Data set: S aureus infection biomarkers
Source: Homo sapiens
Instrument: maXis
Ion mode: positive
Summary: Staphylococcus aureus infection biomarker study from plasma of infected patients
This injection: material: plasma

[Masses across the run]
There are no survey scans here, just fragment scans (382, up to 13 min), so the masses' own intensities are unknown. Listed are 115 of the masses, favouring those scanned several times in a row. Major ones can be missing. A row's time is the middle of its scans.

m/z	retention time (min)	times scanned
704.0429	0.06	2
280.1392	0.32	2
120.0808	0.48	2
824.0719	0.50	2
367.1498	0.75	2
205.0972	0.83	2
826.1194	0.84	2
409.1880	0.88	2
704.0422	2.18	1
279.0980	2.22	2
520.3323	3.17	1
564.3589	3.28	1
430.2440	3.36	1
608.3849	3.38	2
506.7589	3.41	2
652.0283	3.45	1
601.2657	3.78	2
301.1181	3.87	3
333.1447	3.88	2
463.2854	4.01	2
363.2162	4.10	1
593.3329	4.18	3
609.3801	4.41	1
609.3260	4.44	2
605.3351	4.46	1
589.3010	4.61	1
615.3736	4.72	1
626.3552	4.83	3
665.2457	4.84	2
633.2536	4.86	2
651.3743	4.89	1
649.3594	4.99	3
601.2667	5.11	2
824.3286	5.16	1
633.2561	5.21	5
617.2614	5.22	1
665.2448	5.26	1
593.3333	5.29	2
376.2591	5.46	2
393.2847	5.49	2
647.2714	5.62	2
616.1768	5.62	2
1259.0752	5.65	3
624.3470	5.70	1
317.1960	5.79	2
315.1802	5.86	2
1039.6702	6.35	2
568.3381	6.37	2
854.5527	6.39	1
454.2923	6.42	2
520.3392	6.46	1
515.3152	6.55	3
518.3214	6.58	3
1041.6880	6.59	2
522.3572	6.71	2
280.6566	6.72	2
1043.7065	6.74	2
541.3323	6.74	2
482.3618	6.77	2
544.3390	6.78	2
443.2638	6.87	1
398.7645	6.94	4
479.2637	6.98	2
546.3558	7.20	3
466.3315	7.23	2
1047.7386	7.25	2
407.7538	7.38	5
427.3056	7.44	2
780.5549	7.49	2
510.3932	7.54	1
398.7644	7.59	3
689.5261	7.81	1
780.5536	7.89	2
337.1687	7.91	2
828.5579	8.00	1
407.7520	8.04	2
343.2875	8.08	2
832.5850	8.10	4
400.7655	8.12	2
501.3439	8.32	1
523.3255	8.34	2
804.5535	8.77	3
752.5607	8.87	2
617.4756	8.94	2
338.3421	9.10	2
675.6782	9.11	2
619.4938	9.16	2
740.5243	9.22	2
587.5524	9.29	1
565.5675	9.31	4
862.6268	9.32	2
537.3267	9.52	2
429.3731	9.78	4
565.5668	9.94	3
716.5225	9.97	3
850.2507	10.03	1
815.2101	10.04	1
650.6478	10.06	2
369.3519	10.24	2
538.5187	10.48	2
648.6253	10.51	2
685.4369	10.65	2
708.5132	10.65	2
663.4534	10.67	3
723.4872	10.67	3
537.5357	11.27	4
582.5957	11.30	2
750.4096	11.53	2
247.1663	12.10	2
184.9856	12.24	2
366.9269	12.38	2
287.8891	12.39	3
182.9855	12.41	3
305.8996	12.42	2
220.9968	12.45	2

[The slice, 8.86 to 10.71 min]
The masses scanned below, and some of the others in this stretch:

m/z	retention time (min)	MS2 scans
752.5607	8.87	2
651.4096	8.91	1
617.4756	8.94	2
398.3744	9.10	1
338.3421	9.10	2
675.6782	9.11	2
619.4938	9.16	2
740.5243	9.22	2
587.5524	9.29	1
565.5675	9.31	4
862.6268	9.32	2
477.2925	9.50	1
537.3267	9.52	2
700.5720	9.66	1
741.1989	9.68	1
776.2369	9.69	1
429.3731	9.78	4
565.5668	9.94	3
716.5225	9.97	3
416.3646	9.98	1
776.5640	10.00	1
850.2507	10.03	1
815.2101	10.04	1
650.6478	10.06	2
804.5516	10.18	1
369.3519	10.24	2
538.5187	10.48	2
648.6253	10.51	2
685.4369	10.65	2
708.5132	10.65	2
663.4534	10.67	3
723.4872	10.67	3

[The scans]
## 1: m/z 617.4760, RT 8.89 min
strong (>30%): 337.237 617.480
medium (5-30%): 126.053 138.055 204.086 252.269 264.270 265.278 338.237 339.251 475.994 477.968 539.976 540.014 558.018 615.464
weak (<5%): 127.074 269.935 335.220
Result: Tentative composition C36H66NaO6+. This scan alone may not settle the call.

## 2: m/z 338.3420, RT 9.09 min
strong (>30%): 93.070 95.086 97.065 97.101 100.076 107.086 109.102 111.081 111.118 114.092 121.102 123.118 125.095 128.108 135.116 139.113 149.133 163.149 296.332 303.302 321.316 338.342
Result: [M+H]+ of C22H43NO. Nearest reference: FA 22:1 amide; the fit is partial.
Assigned peaks:
  95.086: C7H11+
  97.101: C7H13+
  100.076: C5H10NO+
  107.086: C8H11+
  109.102: C8H13+
  111.118: C8H15+
  114.092: C6H12NO+
  121.102: C9H13+
  123.118: C9H15+
  125.095: C8H13O+
  128.108: C7H14NO+
  135.116: C10H15+
  139.113: C9H15O+
  149.133: C11H17+
  163.149: C12H19+
  296.332: C20H42N+
  321.316: C22H41O+
  338.342: C22H44NO+ (precursor)

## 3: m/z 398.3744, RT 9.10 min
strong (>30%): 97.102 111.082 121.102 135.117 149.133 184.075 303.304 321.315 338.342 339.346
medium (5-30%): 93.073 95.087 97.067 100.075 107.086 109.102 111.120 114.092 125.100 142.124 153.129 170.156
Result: Low-mass fragments fit 149.133 C11H17+, 142.124 C8H16NO+, 135.117 C10H15+, 121.102 C9H13+, 111.082 C7H11O+, 109.102 C8H13+, 107.086 C8H11+, 97.102 C7H13+, 95.087 C7H11+. Tentative formulas, best first: C23H48N3O2+ 0.31.

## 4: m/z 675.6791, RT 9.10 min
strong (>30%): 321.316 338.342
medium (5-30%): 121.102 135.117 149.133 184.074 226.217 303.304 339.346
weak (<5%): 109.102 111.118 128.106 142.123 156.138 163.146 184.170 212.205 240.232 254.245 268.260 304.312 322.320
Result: Comes out with scan 2, and together they fit one molecule, C22H43NO, as [M+H]+ there and [2M+H]+ here. So this ion is probably C44H87N2O2+.
Assigned peaks:
  109.102: C8H13+
  121.102: C9H13+
  135.117: C10H15+
  149.133: C11H17+
  184.170: C11H22NO+
  226.217: C14H28NO+
  240.232: C15H30NO+
  303.304: C22H39+
  321.316: C22H41O+
  338.342: C22H44NO+

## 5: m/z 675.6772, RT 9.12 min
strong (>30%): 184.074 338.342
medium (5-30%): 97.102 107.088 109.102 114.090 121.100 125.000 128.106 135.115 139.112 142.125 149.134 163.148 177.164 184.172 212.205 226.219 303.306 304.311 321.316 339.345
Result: Appears at about the same time as scan 2, and the two masses fit one molecule, C22H43NO, as [M+H]+ there and [2M+H]+ here. Without that clue: The ion at 338.342 would be the monomer if this is a proton-bound dimer. Low-mass fragments fit 163.148 C12H19+, 149.134 C11H17+, 109.102 C8H13+, 97.102 C7H13+.

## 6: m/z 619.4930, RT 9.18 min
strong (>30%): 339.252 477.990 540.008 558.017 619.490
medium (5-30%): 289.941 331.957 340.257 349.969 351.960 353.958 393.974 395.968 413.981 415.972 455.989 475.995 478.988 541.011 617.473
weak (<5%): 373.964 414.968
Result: Tentative composition C36H68NaO6+. This ion alone may not settle the call. Some main peaks are unassigned, so the spectrum may be mixed.

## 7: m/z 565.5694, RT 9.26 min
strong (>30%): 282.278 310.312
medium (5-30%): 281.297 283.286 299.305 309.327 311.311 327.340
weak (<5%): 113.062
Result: [M+H]+ of C36H72N2O2; probably N-[2-(hexadecanoylamino)ethyl]octadecanamide, CCCCCCCCCCCCCCCCCC(=O)NCCNC(=O)CCCCCCCCCCCCCCC or a near isomer. Estimated probability 0.73. Class: Fatty Acyls.
Assigned peaks:
  281.297: C18H37N2+
  282.278: C18H36NO+
  299.305: C18H39N2O+
  309.327: C20H41N2+
  310.312: C20H40NO+

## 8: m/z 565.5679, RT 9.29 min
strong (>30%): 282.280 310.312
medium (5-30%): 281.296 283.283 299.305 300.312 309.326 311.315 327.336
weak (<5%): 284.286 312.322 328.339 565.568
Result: [M+H]+ of C36H72N2O2; probably N-[2-(hexadecanoylamino)ethyl]octadecanamide, CCCCCCCCCCCCCCCCCC(=O)NCCNC(=O)CCCCCCCCCCCCCCC or a near isomer. Estimated probability 0.73.
Assigned peaks:
  281.296: C18H37N2+
  282.280: C18H36NO+
  299.305: C18H39N2O+
  309.326: C20H41N2+
  310.312: C20H40NO+
  327.336: C20H43N2O+
  565.568: C36H73N2O2+ (precursor)

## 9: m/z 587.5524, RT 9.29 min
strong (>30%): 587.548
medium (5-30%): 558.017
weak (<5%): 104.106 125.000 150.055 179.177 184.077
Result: Elutes with scan 7, and together they fit one molecule, C36H72N2O2, as [M+H]+ there and [M+Na]+ here. So this ion is probably C36H72N2NaO2+.

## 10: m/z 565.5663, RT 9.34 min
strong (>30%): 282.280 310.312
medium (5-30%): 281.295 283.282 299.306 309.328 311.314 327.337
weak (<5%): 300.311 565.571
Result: [M+H]+ of C36H72N2O2; probably N-[2-(hexadecanoylamino)ethyl]octadecanamide, CCCCCCCCCCCCCCCCCC(=O)NCCNC(=O)CCCCCCCCCCCCCCC or a near isomer. Estimated probability 0.73.
Assigned peaks:
  281.295: C18H37N2+
  282.280: C18H36NO+
  299.306: C18H39N2O+
  309.328: C20H41N2+
  310.312: C20H40NO+
  327.337: C20H43N2O+
  565.571: C36H73N2O2+ (precursor)

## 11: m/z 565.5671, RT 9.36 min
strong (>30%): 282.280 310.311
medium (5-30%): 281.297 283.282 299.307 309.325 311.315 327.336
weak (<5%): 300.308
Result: [M+H]+ of C36H72N2O2; probably N-[2-(hexadecanoylamino)ethyl]octadecanamide, CCCCCCCCCCCCCCCCCC(=O)NCCNC(=O)CCCCCCCCCCCCCCC or a near isomer. Estimated probability 0.73.
Assigned peaks:
  281.297: C18H37N2+
  282.280: C18H36NO+
  299.307: C18H39N2O+
  309.325: C20H41N2+
  310.311: C20H40NO+
  327.336: C20H43N2O+

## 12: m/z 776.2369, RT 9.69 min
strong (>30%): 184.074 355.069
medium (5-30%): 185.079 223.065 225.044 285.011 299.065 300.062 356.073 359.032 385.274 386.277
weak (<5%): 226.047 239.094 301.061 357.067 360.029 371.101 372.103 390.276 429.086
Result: Reads as siloxane background ion. This scan alone may not settle the call. Estimated probability 0.92.

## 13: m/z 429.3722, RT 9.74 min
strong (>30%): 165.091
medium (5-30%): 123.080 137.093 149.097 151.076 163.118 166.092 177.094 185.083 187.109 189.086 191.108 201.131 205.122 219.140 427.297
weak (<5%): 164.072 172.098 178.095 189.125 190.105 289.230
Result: Composition C29H49O2+; not identified further. This scan alone may not settle the call. Estimated probability 0.97.
Assigned peaks:
  123.080: C8H11O+
  149.097: C10H13O+
  151.076: C9H11O2+
  165.091: C10H13O2+
  191.108: C12H15O2+
  205.122: C13H17O2+
  219.140: C14H19O2+

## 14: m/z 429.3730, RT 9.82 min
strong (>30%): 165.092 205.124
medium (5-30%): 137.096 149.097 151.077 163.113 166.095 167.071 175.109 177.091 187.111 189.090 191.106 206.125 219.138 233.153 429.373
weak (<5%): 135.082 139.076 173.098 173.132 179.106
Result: Tentative composition C29H49O2+. Estimated probability 0.58.
Assigned peaks:
  137.096: C9H13O+
  149.097: C10H13O+
  165.092: C10H13O2+
  173.132: C13H17+
  177.091: C11H13O2+
  179.106: C11H15O2+
  187.111: C13H15O+
  189.090: C12H13O2+
  191.106: C12H15O2+
  205.124: C13H17O2+
  219.138: C14H19O2+
  233.153: C15H21O2+
  429.373: C29H49O2+ (precursor)

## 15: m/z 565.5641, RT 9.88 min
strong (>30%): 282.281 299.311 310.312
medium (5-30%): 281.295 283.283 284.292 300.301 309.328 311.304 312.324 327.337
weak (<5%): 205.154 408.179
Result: [M+H]+ of C36H72N2O2; probably N-[2-(hexadecanoylamino)ethyl]octadecanamide, CCCCCCCCCCCCCCCCCC(=O)NCCNC(=O)CCCCCCCCCCCCCCC or a near isomer. Estimated probability 0.72.
Assigned peaks:
  281.295: C18H37N2+
  282.281: C18H36NO+
  309.328: C20H41N2+
  310.312: C20H40NO+
  311.304: C19H39N2O+
  312.324: C20H42NO+
  327.337: C20H43N2O+

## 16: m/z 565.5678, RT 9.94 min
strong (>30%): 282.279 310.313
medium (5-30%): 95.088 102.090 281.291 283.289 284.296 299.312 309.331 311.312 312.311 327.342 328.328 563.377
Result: [M+H]+ of C36H72N2O2; probably N-[2-(hexadecanoylamino)ethyl]octadecanamide, CCCCCCCCCCCCCCCCCC(=O)NCCNC(=O)CCCCCCCCCCCCCCC or a near isomer. Estimated probability 0.72.
Assigned peaks:
  102.090: C5H12NO+
  282.279: C18H36NO+
  284.296: C18H38NO+
  310.313: C20H40NO+

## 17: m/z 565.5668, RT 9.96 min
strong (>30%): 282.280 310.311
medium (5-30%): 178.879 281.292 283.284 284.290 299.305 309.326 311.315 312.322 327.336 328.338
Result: [M+H]+ of C36H72N2O2; probably N-[2-(hexadecanoylamino)ethyl]octadecanamide, CCCCCCCCCCCCCCCCCC(=O)NCCNC(=O)CCCCCCCCCCCCCCC or a near isomer. Estimated probability 0.73.
Assigned peaks:
  282.280: C18H36NO+
  299.305: C18H39N2O+
  309.326: C20H41N2+
  310.311: C20H40NO+
  327.336: C20H43N2O+

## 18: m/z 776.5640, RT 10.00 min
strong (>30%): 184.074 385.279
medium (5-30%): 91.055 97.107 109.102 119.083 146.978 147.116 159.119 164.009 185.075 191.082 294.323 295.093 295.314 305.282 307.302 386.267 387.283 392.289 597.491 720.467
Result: Tentative composition C45H79NO7P+. This scan alone may not settle the call. Estimated probability 0.74.
Assigned peaks:
  91.055: C7H7+
  109.102: C8H13+
  147.116: C11H15+
  184.074: C5H15NO4P+
  191.082: C8H16O3P+
  295.093: C11H20O7P+
  305.282: C21H37O+
  385.279: C28H35N+•

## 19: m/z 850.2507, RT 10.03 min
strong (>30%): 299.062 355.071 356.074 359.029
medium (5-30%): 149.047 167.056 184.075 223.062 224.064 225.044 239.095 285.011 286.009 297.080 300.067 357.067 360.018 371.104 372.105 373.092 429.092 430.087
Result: Reads as siloxane background ion. Estimated probability 0.95.

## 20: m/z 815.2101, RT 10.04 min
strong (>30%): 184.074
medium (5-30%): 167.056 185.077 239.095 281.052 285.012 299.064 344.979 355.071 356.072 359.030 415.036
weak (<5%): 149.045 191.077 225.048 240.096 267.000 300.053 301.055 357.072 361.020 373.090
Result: Reads as siloxane background ion. This scan alone may not settle the call. Estimated probability 0.93.

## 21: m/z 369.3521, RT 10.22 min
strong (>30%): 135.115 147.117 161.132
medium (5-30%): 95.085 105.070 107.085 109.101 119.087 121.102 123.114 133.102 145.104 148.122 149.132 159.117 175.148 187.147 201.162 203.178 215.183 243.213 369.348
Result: Likely formula C27H48O2 ([M+H-2H2O]+, ion C27H45+). Estimated probability 0.83. Class: Steroids and steroid derivatives.
Assigned peaks:
  95.085: C7H11+
  105.070: C8H9+
  107.085: C8H11+
  109.101: C8H13+
  119.087: C9H11+
  121.102: C9H13+
  133.102: C10H13+
  147.117: C11H15+
  149.132: C11H17+
  159.117: C12H15+
  161.132: C12H17+
  175.148: C13H19+
  201.162: C15H21+
  243.213: C18H27+
  369.348: C27H45+ (precursor)
Ranked candidates for C27H48O2 [M+H-2H2O]+:
  5-beta-cholestan-3-beta,6-beta-diol, CC(C)CCCC(C)C1CCC2C3CC(O)C4CC(O)CCC4(C)C3CCC12C: 0.13
  CC(C)CCCC(C)C1CCC2C3CCC4CC(O)CC(O)C4(C)C3CCC12C: 0.06
  5beta-cholestane-3alpha,7alpha-diol, CC(C)CCCC(C)C1CCC2C3C(O)CC4CC(O)CCC4(C)C3CCC12C: 0.05
  5alpha-Hydroxycholesterol, CC(C)CCCC(C)C1CCC2C3CCC4(O)CC(O)CCC4(C)C3CCC12C: 0.05
  other: 0.71

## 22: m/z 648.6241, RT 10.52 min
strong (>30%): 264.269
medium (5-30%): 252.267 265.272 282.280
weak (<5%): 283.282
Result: Tentatively the lipid Cer 42:2;O2 (C42H81NO3, [M+H]+). Estimated probability 0.61.
Assigned peaks:
  264.269: C18H34N+
  282.280: C18H36NO+

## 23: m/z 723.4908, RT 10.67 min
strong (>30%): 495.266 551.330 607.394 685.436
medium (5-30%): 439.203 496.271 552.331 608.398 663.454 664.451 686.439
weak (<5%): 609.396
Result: Tentative composition C39H73NaO8P+. This ion alone may not settle the call. Some main peaks are unassigned, so the spectrum may be mixed.

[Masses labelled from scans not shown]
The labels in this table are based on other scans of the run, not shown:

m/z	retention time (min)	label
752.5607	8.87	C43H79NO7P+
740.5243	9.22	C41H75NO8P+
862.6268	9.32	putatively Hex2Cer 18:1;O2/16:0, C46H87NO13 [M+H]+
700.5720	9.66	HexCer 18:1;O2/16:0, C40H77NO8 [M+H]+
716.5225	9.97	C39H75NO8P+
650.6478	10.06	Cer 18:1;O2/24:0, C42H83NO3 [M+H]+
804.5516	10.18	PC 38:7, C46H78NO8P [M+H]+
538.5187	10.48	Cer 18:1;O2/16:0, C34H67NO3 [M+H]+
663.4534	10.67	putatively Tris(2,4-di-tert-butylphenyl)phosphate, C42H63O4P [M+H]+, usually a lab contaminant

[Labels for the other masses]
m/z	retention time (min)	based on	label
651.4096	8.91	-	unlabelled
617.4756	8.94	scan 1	tentatively C36H66NaO6+
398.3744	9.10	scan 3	unlabelled
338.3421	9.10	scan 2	tentatively FA 22:1 amide or an isomer, C22H43NO [M+H]+, usually a lab contaminant
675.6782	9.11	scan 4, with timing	probably [2M+H]+ of the molecule that gives 338.3421 (tentatively FA 22:1 amide or an isomer), usually a lab contaminant
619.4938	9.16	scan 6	tentatively C36H68NaO6+ (the spectrum may be mixed)
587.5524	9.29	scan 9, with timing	probably [M+Na]+ of the molecule that gives 565.5675 (likely N-[2-(hexadecanoylamino)ethyl]octadecanamide or an isomer), usually a lab contaminant
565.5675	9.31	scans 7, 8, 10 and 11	likely N-[2-(hexadecanoylamino)ethyl]octadecanamide or an isomer, C36H72N2O2 [M+H]+, usually a lab contaminant
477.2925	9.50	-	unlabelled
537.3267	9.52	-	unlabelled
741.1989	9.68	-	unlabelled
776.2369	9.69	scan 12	probably a siloxane background ion
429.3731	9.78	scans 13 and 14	probably C29H49O2+
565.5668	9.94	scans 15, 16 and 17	likely N-[2-(hexadecanoylamino)ethyl]octadecanamide or an isomer, C36H72N2O2 [M+H]+, usually a lab contaminant
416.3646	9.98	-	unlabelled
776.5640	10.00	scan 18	tentatively C45H79NO7P+
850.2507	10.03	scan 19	probably a siloxane background ion
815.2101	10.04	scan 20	probably a siloxane background ion
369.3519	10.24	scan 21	probably C27H48O2 [M+H-2H2O]+
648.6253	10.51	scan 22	tentatively Cer 42:2;O2, C42H81NO3 [M+H]+
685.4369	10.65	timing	probably [M+Na]+ of the molecule that gives 663.4534 (putatively Tris(2,4-di-tert-butylphenyl)phosphate), usually a lab contaminant
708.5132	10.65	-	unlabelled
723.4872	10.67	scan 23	tentatively C39H73NaO8P+ (the spectrum may be mixed)

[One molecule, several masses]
- At 9.10 min, 2 masses probably come from one molecule, tentatively FA 22:1 amide or an isomer (C22H43NO), usually a lab contaminant: 338.3421 [M+H]+ and 675.6782 [2M+H]+.
- At 9.31 min, 2 masses probably come from one molecule, likely N-[2-(hexadecanoylamino)ethyl]octadecanamide or an isomer (C36H72N2O2), usually a lab contaminant: 565.5675 [M+H]+ and 587.5524 [M+Na]+.
- At 10.67 min, 2 masses probably come from one molecule, putatively Tris(2,4-di-tert-butylphenyl)phosphate (C42H63O4P), usually a lab contaminant: 663.4534 [M+H]+ and 685.4369 [M+Na]+.